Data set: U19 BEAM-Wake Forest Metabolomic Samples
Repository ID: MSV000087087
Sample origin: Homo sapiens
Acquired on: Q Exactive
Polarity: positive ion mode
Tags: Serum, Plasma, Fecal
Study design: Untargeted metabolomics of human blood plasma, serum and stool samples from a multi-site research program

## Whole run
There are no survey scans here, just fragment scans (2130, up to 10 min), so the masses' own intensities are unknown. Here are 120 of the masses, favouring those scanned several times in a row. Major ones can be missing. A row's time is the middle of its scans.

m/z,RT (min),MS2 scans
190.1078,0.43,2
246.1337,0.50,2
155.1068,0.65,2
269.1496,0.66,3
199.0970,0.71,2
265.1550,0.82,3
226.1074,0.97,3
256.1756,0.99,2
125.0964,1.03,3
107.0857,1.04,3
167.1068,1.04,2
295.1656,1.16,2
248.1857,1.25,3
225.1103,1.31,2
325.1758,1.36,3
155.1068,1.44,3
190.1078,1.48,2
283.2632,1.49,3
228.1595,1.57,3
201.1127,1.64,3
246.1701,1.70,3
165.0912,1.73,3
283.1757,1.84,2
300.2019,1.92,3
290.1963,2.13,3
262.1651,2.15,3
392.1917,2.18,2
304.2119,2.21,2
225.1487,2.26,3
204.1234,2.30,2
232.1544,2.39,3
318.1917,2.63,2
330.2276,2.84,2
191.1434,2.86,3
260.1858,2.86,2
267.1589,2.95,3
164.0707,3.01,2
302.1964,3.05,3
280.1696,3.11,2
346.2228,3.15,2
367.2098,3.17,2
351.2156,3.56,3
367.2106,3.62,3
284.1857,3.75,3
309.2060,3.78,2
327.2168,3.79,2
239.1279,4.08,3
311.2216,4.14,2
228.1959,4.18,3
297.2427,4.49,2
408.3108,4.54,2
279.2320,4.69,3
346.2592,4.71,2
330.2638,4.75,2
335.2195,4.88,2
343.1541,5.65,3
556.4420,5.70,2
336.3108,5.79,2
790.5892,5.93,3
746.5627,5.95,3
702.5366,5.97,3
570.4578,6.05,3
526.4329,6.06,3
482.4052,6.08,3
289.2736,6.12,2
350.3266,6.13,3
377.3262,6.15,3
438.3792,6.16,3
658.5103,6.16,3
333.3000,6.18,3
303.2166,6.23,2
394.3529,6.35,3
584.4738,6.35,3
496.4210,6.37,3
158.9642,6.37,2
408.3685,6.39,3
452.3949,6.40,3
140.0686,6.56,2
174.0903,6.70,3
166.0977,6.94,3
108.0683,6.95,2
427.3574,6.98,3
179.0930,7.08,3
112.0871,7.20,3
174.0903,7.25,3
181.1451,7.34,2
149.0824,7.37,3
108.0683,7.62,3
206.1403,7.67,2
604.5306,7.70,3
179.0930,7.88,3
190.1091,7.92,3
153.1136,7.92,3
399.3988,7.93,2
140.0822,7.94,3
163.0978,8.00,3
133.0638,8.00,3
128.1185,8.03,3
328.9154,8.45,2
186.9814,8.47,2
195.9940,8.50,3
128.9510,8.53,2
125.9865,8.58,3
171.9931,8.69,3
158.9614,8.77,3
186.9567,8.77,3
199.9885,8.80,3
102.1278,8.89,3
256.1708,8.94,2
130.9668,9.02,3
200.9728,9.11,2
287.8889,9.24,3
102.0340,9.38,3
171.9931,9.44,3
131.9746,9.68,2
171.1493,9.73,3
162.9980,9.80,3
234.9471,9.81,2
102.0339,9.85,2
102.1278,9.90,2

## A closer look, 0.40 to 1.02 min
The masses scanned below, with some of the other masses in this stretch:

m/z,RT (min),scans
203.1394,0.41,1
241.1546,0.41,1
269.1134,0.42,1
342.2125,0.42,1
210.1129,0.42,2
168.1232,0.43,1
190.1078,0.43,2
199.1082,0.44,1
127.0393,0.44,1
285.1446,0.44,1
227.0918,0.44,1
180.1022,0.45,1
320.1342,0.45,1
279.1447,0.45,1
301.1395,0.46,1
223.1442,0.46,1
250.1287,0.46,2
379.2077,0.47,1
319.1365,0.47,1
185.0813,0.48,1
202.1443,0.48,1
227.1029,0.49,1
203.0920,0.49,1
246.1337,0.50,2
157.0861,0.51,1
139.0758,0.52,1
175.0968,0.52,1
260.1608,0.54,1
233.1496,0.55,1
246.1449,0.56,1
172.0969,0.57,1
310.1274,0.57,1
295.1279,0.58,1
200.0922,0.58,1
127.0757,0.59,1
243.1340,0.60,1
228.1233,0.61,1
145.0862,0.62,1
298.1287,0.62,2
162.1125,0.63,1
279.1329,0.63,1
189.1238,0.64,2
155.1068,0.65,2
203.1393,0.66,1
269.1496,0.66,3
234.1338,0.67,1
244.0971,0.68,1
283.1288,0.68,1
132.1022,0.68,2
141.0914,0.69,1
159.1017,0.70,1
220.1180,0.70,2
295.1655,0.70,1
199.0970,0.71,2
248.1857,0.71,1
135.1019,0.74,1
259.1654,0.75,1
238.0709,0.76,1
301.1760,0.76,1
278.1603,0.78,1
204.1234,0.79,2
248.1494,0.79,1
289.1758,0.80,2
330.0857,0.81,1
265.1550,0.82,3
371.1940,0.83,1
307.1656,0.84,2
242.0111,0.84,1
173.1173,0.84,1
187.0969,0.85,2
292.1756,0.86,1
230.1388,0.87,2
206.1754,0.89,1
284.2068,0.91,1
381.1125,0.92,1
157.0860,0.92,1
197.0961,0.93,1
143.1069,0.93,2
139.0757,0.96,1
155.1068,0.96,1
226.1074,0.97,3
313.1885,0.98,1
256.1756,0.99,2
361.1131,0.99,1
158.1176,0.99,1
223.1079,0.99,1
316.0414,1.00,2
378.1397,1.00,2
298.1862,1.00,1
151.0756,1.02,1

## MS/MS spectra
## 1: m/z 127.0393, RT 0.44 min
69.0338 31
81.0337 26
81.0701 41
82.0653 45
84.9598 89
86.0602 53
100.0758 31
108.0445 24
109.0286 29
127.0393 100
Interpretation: Tentative composition C6H7O3+. This scan alone may not settle the call. Some main peaks are unassigned, so the spectrum may be mixed.

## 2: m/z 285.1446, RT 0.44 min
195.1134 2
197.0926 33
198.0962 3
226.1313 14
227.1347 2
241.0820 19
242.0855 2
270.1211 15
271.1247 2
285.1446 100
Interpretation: Level 2: Palythene | C13H20N2O5 | [M+H]+ | C1(NC=CC)=C(OC)C(=NCC(=O)O)CC(O)(CO)C1 Alternative with the same formula: CCC=NC1=C(OC)C(=NCC(=O)O)CC(O)(CO)C1.
Annotated peaks: m/z 195.1134 C10H15N2O2+; m/z 197.0926 C9H13N2O3+; m/z 226.1313 C11H18N2O3+•; m/z 241.0820 C10H13N2O5+; m/z 270.1211 C12H18N2O5+•; m/z 285.1446 C13H21N2O5+ (precursor)

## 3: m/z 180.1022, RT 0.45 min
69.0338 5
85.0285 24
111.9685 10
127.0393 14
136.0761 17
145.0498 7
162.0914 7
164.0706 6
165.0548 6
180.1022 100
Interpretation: Neutral losses: H2O to 162.0914. Small ions: 136.0761 C8H10NO+, 85.0285 C4H5O2+, 69.0338 C4H5O+. Often a marker: 136.0761 (tyrosine immonium); isomers are possible. No confident formula. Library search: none.

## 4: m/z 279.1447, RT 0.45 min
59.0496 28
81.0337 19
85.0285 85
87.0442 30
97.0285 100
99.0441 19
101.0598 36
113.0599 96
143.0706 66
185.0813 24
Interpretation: Small ions: 143.0706 C7H11O3+, 113.0599 C6H9O2+, 101.0598 C5H9O2+, 99.0441 C5H7O2+, 87.0442 C4H7O2+, 85.0285 C4H5O2+, 59.0496 C3H7O+. Ranked ion formulas (unconfirmed): C12H23O7+, score 0.31; C13H27O2S2+, score 0.10; C13H19N4O3+, score 0.09. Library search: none.

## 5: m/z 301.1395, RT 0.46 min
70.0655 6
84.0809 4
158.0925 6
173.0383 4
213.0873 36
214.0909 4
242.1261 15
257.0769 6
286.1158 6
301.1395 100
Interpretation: C13H21N2O6+; most likely C13H20N2O6 as [M+H]+. No structure assigned.
Annotated peaks: m/z 70.0655 C4H8N+; m/z 84.0809 C5H10N+; m/z 213.0873 C9H13N2O4+; m/z 242.1261 C11H18N2O4+•; m/z 257.0769 C10H13N2O6+; m/z 286.1158 C12H18N2O6+•; m/z 301.1395 C13H21N2O6+ (precursor)

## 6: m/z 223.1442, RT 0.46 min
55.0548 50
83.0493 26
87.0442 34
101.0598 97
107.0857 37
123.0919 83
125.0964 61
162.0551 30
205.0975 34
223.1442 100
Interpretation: Tentative composition C12H19N2O2+.
Annotated peaks: m/z 55.0548 C4H7+; m/z 83.0493 C5H7O+; m/z 87.0442 C4H7O2+; m/z 101.0598 C5H9O2+; m/z 107.0857 C8H11+; m/z 123.0919 C7H11N2+; m/z 125.0964 C8H13O+; m/z 223.1442 C12H19N2O2+ (precursor)

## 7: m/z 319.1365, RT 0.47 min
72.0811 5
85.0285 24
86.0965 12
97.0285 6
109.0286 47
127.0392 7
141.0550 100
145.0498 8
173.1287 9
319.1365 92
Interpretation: Small ions: 173.1287 C8H17N2O2+, 141.0550 C7H9O3+, 127.0392 C6H7O3+, 109.0286 C6H5O2+, 97.0285 C5H5O2+, 86.0965 C5H12N+, 85.0285 C4H5O2+. No confident formula. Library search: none.

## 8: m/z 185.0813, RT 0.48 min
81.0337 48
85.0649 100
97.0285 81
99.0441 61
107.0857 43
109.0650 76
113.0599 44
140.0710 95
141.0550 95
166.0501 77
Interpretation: Tentative composition C9H13O4+.
Annotated peaks: m/z 81.0337 C5H5O+; m/z 85.0649 C5H9O+; m/z 97.0285 C5H5O2+; m/z 99.0441 C5H7O2+; m/z 107.0857 C8H11+; m/z 109.0650 C7H9O+; m/z 113.0599 C6H9O2+; m/z 141.0550 C7H9O3+

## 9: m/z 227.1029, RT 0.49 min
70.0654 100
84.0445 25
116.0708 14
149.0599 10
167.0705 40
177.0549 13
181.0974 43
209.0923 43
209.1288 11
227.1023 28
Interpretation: Likely Cyclo(Pro-Glu), O=C(O)CCC1NC(=O)C2CCCN2C1=O or a close isomer (C10H14N2O4, [M+H]+).
Annotated peaks: m/z 70.0654 C4H8N+; m/z 84.0445 C4H6NO+; m/z 116.0708 C5H10NO2+; m/z 149.0599 C9H9O2+; m/z 167.0705 C9H11O3+; m/z 181.0974 C9H13N2O2+; m/z 209.0923 C10H13N2O3+; m/z 227.1023 C10H15N2O4+ (precursor)

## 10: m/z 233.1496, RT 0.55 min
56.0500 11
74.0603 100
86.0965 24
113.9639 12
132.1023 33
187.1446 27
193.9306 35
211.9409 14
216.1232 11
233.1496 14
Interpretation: C10H21N2O4+; most likely C10H20N2O4 as [M+H]+. No structure assigned.
Annotated peaks: m/z 56.0500 C3H6N+; m/z 74.0603 C3H8NO+; m/z 86.0965 C5H12N+; m/z 132.1023 C6H14NO2+; m/z 187.1446 C9H19N2O2+; m/z 216.1232 C10H18NO4+; m/z 233.1496 C10H21N2O4+ (precursor)

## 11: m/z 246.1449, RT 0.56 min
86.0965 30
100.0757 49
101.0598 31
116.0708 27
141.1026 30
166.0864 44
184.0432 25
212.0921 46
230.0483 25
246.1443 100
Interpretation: C10H20N3O4+; most likely C10H19N3O4 as [M+H]+. No structure assigned. Likely class: Carboxylic acids and derivatives.
Annotated peaks: m/z 86.0965 C5H12N+; m/z 100.0757 C5H10NO+; m/z 101.0598 C5H9O2+; m/z 116.0708 C5H10NO2+; m/z 141.1026 C7H13N2O+; m/z 166.0864 C9H12NO2+; m/z 246.1443 C10H20N3O4+ (precursor)
Candidates for C10H19N3O4 [M+H]+, with the chance of each: Asparaginyl-Isoleucine, CCC(C)C(NC(=O)C(N)CC(N)=O)C(=O)O 11%; Asn-Leu, CC(C)CC(NC(=O)C(N)CC(N)=O)C(=O)O 5%; not listed 84%

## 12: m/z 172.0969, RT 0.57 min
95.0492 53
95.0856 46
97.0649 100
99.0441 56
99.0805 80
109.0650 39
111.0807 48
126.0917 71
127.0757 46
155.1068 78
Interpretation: Composition C8H14NO3+; not identified further.
Annotated peaks: m/z 95.0492 C6H7O+; m/z 95.0856 C7H11+; m/z 97.0649 C6H9O+; m/z 99.0441 C5H7O2+; m/z 99.0805 C6H11O+; m/z 109.0650 C7H9O+; m/z 111.0807 C7H11O+; m/z 126.0917 C7H12NO+; m/z 127.0757 C7H11O2+

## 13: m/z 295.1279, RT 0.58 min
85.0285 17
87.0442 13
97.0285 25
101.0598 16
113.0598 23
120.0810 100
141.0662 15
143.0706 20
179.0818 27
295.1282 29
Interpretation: Tentative composition C14H19N2O5+. This scan alone may not settle the call.
Annotated peaks: m/z 85.0285 C4H5O2+; m/z 87.0442 C4H7O2+; m/z 97.0285 C5H5O2+; m/z 101.0598 C5H9O2+; m/z 113.0598 C6H9O2+; m/z 120.0810 C8H10N+; m/z 141.0662 C6H9N2O2+; m/z 143.0706 C7H11O3+; m/z 179.0818 C9H11N2O2+; m/z 295.1282 C14H19N2O5+ (precursor)

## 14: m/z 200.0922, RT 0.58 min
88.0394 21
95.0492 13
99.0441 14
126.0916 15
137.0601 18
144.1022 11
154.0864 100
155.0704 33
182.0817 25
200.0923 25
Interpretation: Composition C9H14NO4+; not identified further.
Annotated peaks: m/z 88.0394 C3H6NO2+; m/z 95.0492 C6H7O+; m/z 99.0441 C5H7O2+; m/z 126.0916 C7H12NO+; m/z 137.0601 C8H9O2+; m/z 144.1022 C7H14NO2+; m/z 154.0864 C8H12NO2+; m/z 155.0704 C8H11O3+; m/z 182.0817 C9H12NO3+; m/z 200.0923 C9H14NO4+ (precursor)

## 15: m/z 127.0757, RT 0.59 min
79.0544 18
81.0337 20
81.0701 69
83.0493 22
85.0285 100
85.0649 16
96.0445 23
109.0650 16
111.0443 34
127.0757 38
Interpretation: Composition C7H11O2+; not identified further.
Annotated peaks: m/z 79.0544 C6H7+; m/z 81.0337 C5H5O+; m/z 81.0701 C6H9+; m/z 83.0493 C5H7O+; m/z 85.0285 C4H5O2+; m/z 85.0649 C5H9O+; m/z 109.0650 C7H9O+; m/z 111.0443 C6H7O2+; m/z 127.0757 C7H11O2+ (precursor)

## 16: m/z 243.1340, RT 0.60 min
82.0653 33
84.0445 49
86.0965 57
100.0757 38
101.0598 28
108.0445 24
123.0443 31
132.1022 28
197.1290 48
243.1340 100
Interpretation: Composition C11H19N2O4+; not identified further.
Annotated peaks: m/z 82.0653 C5H8N+; m/z 84.0445 C4H6NO+; m/z 86.0965 C5H12N+; m/z 100.0757 C5H10NO+; m/z 101.0598 C5H9O2+; m/z 108.0445 C6H6NO+; m/z 123.0443 C7H7O2+; m/z 132.1022 C6H14NO2+; m/z 197.1290 C10H17N2O2+; m/z 243.1340 C11H19N2O4+ (precursor)

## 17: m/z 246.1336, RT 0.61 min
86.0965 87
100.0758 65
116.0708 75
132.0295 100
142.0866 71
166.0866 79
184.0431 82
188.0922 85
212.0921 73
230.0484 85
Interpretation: C11H20NO5+; most likely C11H19NO5 as [M+H]+. No structure assigned.
Annotated peaks: m/z 86.0965 C5H12N+; m/z 100.0758 C5H10NO+; m/z 116.0708 C5H10NO2+; m/z 132.0295 C4H6NO4+; m/z 142.0866 C7H12NO2+; m/z 166.0866 C9H12NO2+; m/z 188.0922 C8H14NO4+; m/z 212.0921 C10H14NO4+

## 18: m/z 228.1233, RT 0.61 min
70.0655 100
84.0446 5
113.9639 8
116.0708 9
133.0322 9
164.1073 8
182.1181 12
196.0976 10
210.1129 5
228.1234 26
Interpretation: Composition C11H18NO4+; not identified further.
Annotated peaks: m/z 70.0655 C4H8N+; m/z 84.0446 C4H6NO+; m/z 116.0708 C5H10NO2+; m/z 164.1073 C10H14NO+; m/z 182.1181 C10H16NO2+; m/z 196.0976 C10H14NO3+; m/z 210.1129 C11H16NO3+; m/z 228.1234 C11H18NO4+ (precursor)

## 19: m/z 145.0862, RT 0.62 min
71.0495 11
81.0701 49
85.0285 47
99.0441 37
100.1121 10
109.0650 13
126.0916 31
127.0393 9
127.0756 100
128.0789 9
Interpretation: C7H13O3+; most likely C7H12O3 as [M+H]+. No structure assigned.
Annotated peaks: m/z 71.0495 C4H7O+; m/z 81.0701 C6H9+; m/z 85.0285 C4H5O2+; m/z 99.0441 C5H7O2+; m/z 109.0650 C7H9O+; m/z 127.0756 C7H11O2+
Candidates for C7H12O3 [M+H]+, with the chance of each: 3-(oxolan-2-yl)propanoic acid, O=C(O)CCC1CCCO1 6%; 5-(2-hydroxypropyl)oxolan-2-one, CC(O)CC1CCC(=O)O1 4%; not listed 90%

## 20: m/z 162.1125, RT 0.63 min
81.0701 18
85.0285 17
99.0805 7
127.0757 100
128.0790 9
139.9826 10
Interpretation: Appears at about the same time as scan 19, and the two masses fit one molecule, C7H12O3, as [M+H]+ there and [M+NH4]+ here. So this ion is probably C7H16NO3+.
Annotated peaks: m/z 81.0701 C6H9+; m/z 85.0285 C4H5O2+; m/z 99.0805 C6H11O+; m/z 127.0757 C7H11O2+

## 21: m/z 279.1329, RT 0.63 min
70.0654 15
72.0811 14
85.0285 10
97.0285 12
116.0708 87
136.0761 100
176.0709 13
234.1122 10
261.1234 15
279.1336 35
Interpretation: [M+H]+ of C14H18N2O4. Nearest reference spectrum tyrosyl-proline, NC(Cc1ccc(O)cc1)C(=O)N1CCCC1C(=O)O; the fit is partial, so an isomer is as likely.
Annotated peaks: m/z 70.0654 C4H8N+; m/z 72.0811 C4H10N+; m/z 85.0285 C4H5O2+; m/z 116.0708 C5H10NO2+; m/z 136.0761 C8H10NO+; m/z 234.1122 C13H16NO3+; m/z 279.1336 C14H19N2O4+ (precursor)

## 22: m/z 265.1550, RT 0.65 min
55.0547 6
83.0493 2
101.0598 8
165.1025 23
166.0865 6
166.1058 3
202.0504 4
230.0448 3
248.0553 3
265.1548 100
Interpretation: Composition C14H21N2O3+; not identified further.
Annotated peaks: m/z 55.0547 C4H7+; m/z 83.0493 C5H7O+; m/z 101.0598 C5H9O2+; m/z 165.1025 C9H13N2O+; m/z 166.0865 C9H12NO2+; m/z 265.1548 C14H21N2O3+ (precursor)

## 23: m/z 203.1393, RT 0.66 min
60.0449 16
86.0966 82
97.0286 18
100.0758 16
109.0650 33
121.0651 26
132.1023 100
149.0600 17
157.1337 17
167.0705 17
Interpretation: C9H19N2O3+; most likely C9H18N2O3 as [M+H]+. No structure assigned.
Annotated peaks: m/z 60.0449 C2H6NO+; m/z 86.0966 C5H12N+; m/z 97.0286 C5H5O2+; m/z 100.0758 C5H10NO+; m/z 109.0650 C7H9O+; m/z 121.0651 C8H9O+; m/z 132.1023 C6H14NO2+; m/z 157.1337 C8H17N2O+
Candidates for C9H18N2O3 [M+H]+, with the chance of each: Ala-Leu, CC(C)CC(NC(=O)C(C)N)C(=O)O 40%; Ala-Ile, CCC(C)C(NC(=O)C(C)N)C(=O)O 10%; not listed 50%

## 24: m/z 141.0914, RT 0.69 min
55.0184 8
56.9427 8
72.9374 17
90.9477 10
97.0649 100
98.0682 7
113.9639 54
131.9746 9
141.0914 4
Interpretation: Composition C8H13O2+; not identified further.
Annotated peaks: m/z 55.0184 C3H3O+; m/z 97.0649 C6H9O+; m/z 141.0914 C8H13O2+ (precursor)
Candidates for C8H12O2 [M+H]+, with the chance of each: ethenyl hex-2-enoate, C=COC(=O)C=CCCC 23%; 6-ethenoxyhex-1-en-3-one, C=COCCCC(=O)C=C 7%; CCCC=CC(=O)CC=O (in silico) 5%; 5-oxooct-6-enal, CC=CC(=O)CCCC=O 4%; ethenyl 4-methylpent-2-enoate, C=COC(=O)C=CC(C)C 4%; not listed 57%

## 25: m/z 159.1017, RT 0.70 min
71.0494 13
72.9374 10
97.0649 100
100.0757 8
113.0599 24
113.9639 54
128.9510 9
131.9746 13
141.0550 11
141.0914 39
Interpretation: C8H15O3+; most likely C8H14O3 as [M+H]+. No structure assigned.
Annotated peaks: m/z 71.0494 C4H7O+; m/z 97.0649 C6H9O+; m/z 113.0599 C6H9O2+; m/z 141.0914 C8H13O2+

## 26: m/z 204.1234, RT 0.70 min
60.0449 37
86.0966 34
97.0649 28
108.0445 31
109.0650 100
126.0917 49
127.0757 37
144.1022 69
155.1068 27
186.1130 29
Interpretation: Composition C9H18NO4+; not identified further.
Annotated peaks: m/z 60.0449 C2H6NO+; m/z 86.0966 C5H12N+; m/z 97.0649 C6H9O+; m/z 108.0445 C6H6NO+; m/z 109.0650 C7H9O+; m/z 126.0917 C7H12NO+; m/z 127.0757 C7H11O2+; m/z 144.1022 C7H14NO2+; m/z 186.1130 C9H16NO3+

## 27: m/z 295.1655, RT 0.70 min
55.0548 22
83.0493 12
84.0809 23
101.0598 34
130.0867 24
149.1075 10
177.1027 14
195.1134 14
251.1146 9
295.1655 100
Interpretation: C15H23N2O4+; most likely C15H22N2O4 as [M+H]+. No structure assigned.
Annotated peaks: m/z 55.0548 C4H7+; m/z 83.0493 C5H7O+; m/z 84.0809 C5H10N+; m/z 101.0598 C5H9O2+; m/z 130.0867 C6H12NO2+; m/z 149.1075 C9H13N2+; m/z 177.1027 C10H13N2O+; m/z 195.1134 C10H15N2O2+; m/z 251.1146 C13H17NO4+•; m/z 295.1655 C15H23N2O4+ (precursor)
Candidates for C15H22N2O4 [M+H]+, with the chance of each: CCCCC=Cc1cn(C2CCC(CO)O2)c(=O)[nH]c1=O 15%; CCC=C(CC)c1cn(C2CCC(CO)O2)c(=O)[nH]c1=O 4%; CC(C)(C)C=Cc1cn(C2CCC(CO)O2)c(=O)[nH]c1=O 3%; not listed 78%

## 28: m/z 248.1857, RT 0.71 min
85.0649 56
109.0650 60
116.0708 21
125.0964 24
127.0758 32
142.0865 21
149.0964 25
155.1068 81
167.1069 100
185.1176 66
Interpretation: Composition C12H26NO4+; not identified further.
Annotated peaks: m/z 85.0649 C5H9O+; m/z 109.0650 C7H9O+; m/z 125.0964 C8H13O+; m/z 127.0758 C7H11O2+; m/z 149.0964 C10H13O+; m/z 155.1068 C9H15O2+; m/z 167.1069 C10H15O2+; m/z 185.1176 C10H17O3+

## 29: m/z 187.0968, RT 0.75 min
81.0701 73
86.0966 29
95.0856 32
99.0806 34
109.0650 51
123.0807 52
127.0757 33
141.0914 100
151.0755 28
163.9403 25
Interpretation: Formula C9H14O4 ([M+H]+), rings plus double bonds: 3. No structure assigned.
Annotated peaks: m/z 81.0701 C6H9+; m/z 95.0856 C7H11+; m/z 99.0806 C6H11O+; m/z 109.0650 C7H9O+; m/z 123.0807 C8H11O+; m/z 127.0757 C7H11O2+; m/z 141.0914 C8H13O2+; m/z 151.0755 C9H11O2+

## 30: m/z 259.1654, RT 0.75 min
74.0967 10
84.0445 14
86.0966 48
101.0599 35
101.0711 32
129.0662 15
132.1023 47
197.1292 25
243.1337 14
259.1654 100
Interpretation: Composition C12H23N2O4+; not identified further.
Annotated peaks: m/z 74.0967 C4H12N+; m/z 84.0445 C4H6NO+; m/z 86.0966 C5H12N+; m/z 101.0599 C5H9O2+; m/z 101.0711 C4H9N2O+; m/z 129.0662 C5H9N2O2+; m/z 132.1023 C6H14NO2+; m/z 197.1292 C10H17N2O2+; m/z 243.1337 C11H19N2O4+; m/z 259.1654 C12H23N2O4+ (precursor)

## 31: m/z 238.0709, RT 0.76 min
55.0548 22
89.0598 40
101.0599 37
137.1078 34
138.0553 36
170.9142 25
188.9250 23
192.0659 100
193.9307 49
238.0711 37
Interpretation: C11H12NO5+; most likely C11H11NO5 as [M+H]+. No structure assigned.
Annotated peaks: m/z 55.0548 C4H7+; m/z 101.0599 C5H9O2+; m/z 138.0553 C7H8NO2+; m/z 192.0659 C10H10NO3+; m/z 238.0711 C11H12NO5+ (precursor)

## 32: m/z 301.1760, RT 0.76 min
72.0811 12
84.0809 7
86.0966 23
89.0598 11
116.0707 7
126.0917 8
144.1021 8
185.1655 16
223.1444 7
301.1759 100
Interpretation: C14H25N2O5+; most likely C14H24N2O5 as [M+H]+. No structure assigned.
Annotated peaks: m/z 72.0811 C4H10N+; m/z 84.0809 C5H10N+; m/z 86.0966 C5H12N+; m/z 89.0598 C4H9O2+; m/z 116.0707 C5H10NO2+; m/z 126.0917 C7H12NO+; m/z 144.1021 C7H14NO2+; m/z 185.1655 C10H21N2O+; m/z 223.1444 C12H19N2O2+; m/z 301.1759 C14H25N2O5+ (precursor)

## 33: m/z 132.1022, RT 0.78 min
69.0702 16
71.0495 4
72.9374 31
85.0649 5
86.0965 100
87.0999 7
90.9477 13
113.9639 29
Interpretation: C6H14NO2+; most likely C6H13NO2 as [M+H]+. No structure assigned. Likely class: Carboxylic acids and derivatives.
Annotated peaks: m/z 69.0702 C5H9+; m/z 71.0495 C4H7O+; m/z 85.0649 C5H9O+; m/z 86.0965 C5H12N+
Candidates for C6H13NO2 [M+H]+, with the chance of each: Leucine, CC(C)CC(N)C(=O)O 22%; Isoleucine, CCC(C)C(N)C(=O)O 12%; Norleucine, CCCCC(N)C(=O)O 5%; not listed 61%

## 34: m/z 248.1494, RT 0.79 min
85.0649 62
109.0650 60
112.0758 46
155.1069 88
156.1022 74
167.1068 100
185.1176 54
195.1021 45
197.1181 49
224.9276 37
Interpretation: Composition C11H22NO5+; not identified further.
Annotated peaks: m/z 85.0649 C5H9O+; m/z 109.0650 C7H9O+; m/z 155.1069 C9H15O2+; m/z 156.1022 C8H14NO2+; m/z 167.1068 C10H15O2+; m/z 185.1176 C10H17O3+; m/z 195.1021 C11H15O3+

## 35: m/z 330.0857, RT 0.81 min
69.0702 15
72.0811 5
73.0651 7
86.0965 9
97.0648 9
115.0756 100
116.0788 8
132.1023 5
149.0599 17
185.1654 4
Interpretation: Small ions: 115.0756 C6H11O2+, 97.0648 C6H9O+, 86.0965 C5H12N+, 73.0651 C4H9O+, 69.0702 C5H9+. Ranked ion formulas (unconfirmed): C10H20NO9S+, score 0.37. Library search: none.

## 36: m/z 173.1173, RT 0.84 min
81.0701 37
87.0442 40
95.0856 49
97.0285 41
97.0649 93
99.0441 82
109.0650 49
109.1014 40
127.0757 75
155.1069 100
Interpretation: Level 4: C9H17O3+.
Annotated peaks: m/z 81.0701 C6H9+; m/z 87.0442 C4H7O2+; m/z 95.0856 C7H11+; m/z 97.0649 C6H9O+; m/z 99.0441 C5H7O2+; m/z 109.0650 C7H9O+; m/z 109.1014 C8H13+; m/z 127.0757 C7H11O2+; m/z 155.1069 C9H15O2+

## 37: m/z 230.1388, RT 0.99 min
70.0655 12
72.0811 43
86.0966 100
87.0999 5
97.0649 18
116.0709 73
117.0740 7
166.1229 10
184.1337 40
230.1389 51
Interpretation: C11H20NO4+; most likely C11H19NO4 as [M+H]+. No structure assigned.
Annotated peaks: m/z 70.0655 C4H8N+; m/z 72.0811 C4H10N+; m/z 86.0966 C5H12N+; m/z 97.0649 C6H9O+; m/z 116.0709 C5H10NO2+; m/z 166.1229 C10H16NO+; m/z 184.1337 C10H18NO2+; m/z 230.1389 C11H20NO4+ (precursor)

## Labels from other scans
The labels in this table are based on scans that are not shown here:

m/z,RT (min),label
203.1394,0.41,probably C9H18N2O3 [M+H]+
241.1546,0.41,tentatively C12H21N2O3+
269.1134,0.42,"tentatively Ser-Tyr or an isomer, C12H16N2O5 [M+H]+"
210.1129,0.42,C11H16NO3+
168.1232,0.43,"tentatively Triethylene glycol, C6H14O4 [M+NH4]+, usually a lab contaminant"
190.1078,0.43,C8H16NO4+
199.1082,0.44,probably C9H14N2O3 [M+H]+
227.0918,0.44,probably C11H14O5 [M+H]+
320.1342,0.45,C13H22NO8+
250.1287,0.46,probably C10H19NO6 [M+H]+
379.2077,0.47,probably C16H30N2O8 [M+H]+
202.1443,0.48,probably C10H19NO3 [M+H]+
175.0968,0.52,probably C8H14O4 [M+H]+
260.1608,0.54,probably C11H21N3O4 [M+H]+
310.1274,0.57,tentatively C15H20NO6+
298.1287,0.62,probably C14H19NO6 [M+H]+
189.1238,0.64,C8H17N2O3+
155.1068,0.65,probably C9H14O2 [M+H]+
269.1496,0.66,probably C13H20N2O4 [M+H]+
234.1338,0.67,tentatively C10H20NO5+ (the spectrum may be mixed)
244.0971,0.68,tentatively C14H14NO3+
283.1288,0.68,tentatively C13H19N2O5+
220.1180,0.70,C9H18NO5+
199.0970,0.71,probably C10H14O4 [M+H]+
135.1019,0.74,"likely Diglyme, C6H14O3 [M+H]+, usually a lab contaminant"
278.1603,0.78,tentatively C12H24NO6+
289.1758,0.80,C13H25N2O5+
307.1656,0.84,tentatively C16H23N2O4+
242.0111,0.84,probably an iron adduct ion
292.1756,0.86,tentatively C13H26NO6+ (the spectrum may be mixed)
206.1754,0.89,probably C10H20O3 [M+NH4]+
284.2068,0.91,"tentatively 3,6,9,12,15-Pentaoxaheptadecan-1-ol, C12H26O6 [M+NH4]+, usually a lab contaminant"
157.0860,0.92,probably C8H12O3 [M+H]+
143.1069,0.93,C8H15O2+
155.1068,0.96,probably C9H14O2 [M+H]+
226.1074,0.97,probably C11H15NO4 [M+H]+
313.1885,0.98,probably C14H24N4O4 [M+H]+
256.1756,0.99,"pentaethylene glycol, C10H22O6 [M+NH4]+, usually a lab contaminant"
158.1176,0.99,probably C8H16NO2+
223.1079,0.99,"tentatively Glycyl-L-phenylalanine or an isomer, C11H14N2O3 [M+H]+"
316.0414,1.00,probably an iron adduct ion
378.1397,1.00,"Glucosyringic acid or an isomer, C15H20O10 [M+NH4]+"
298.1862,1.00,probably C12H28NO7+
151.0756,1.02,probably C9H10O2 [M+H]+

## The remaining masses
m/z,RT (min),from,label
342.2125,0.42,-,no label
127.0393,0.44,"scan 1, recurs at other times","tentatively C6H7O3+ (the spectrum may be mixed) (perhaps background, or a peak's tail)"
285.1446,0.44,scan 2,"putatively Palythene or an isomer, C13H20N2O5 [M+H]+"
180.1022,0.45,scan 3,no label
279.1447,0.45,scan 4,no label
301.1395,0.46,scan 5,probably C13H20N2O6 [M+H]+
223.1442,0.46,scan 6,tentatively C12H19N2O2+
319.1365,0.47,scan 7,no label
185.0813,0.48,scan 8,tentatively C9H13O4+
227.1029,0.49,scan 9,"likely Cyclo(Pro-Glu) or an isomer, C10H14N2O4 [M+H]+"
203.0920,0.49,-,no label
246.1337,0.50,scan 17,probably C11H19NO5 [M+H]+
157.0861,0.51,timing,probably [M+H-H2O]+ of the molecule that gives 175.0968 (C8H14O4)
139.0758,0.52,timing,probably [M+H-2H2O]+ of the molecule that gives 175.0968 (C8H14O4)
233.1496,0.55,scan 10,probably C10H20N2O4 [M+H]+
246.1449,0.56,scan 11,probably C10H19N3O4 [M+H]+
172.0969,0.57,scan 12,C8H14NO3+
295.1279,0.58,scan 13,tentatively C14H19N2O5+
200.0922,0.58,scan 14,C9H14NO4+
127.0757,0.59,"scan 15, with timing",probably [M+H-H2O]+ of the molecule that gives 145.0862 (C7H12O3)
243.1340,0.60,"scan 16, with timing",probably [M+H-NH3]+ of the molecule that gives 260.1608 (C11H21N3O4)
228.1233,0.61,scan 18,C11H18NO4+
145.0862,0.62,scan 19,probably C7H12O3 [M+H]+
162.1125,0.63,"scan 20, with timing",probably [M+NH4]+ of the molecule that gives 145.0862 (C7H12O3)
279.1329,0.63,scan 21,"tentatively tyrosyl-proline or an isomer, C14H18N2O4 [M+H]+"
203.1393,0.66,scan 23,probably C9H18N2O3 [M+H]+
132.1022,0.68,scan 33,probably C6H13NO2 [M+H]+
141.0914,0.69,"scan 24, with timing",probably [M+H-H2O]+ of the molecule that gives 159.1017 (C8H14O3)
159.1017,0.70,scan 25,probably C8H14O3 [M+H]+
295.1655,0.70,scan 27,probably C15H22N2O4 [M+H]+
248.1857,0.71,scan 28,C12H26NO4+
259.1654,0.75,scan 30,C12H23N2O4+
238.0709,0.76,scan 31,probably C11H11NO5 [M+H]+
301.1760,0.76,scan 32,probably C14H24N2O5 [M+H]+
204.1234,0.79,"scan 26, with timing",probably [M+NH4]+ of the molecule that gives 187.0969 (C9H14O4)
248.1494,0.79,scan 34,C11H22NO5+
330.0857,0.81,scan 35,no label
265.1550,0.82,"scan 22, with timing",probably [M+H-2H2O]+ of the molecule that gives 301.1760 (C14H24N2O5)
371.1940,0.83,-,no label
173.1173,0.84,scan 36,C9H17O3+
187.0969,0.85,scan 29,probably C9H14O4 [M+H]+
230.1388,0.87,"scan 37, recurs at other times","probably C11H19NO4 [M+H]+ (perhaps background, or a peak's tail)"
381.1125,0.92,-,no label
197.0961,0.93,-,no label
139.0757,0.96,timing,probably [M+H-H2O]+ of the molecule that gives 157.0860 (C8H12O3)
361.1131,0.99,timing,probably [M+H]+ of the molecule that gives 378.1397 (Glucosyringic acid or an isomer)

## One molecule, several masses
- At 0.52 min, 3 masses probably come from one molecule, C8H14O4: 175.0968 [M+H]+, 157.0861 [M+H-H2O]+ and 139.0758 [M+H-2H2O]+.
- At 0.54 min, 2 masses probably come from one molecule, C11H21N3O4: 260.1608 [M+H]+ and 243.1340 [M+H-NH3]+.
- At 0.62 min, 3 masses probably come from one molecule, C7H12O3: 145.0862 [M+H]+, 162.1125 [M+NH4]+ and 127.0757 [M+H-H2O]+.
- At 0.70 min, 2 masses probably come from one molecule, C8H14O3: 159.1017 [M+H]+ and 141.0914 [M+H-H2O]+.
- At 0.76 min, 2 masses probably come from one molecule, C14H24N2O5: 301.1760 [M+H]+ and 265.1550 [M+H-2H2O]+.
- At 0.85 min, 2 masses probably come from one molecule, C9H14O4: 187.0969 [M+H]+ and 204.1234 [M+NH4]+.
- At 0.92 min, 2 masses probably come from one molecule, C8H12O3: 157.0860 [M+H]+ and 139.0757 [M+H-H2O]+.
- At 1.00 min, 2 masses probably come from one molecule, Glucosyringic acid or an isomer (C15H20O10): 378.1397 [M+NH4]+ and 361.1131 [M+H]+.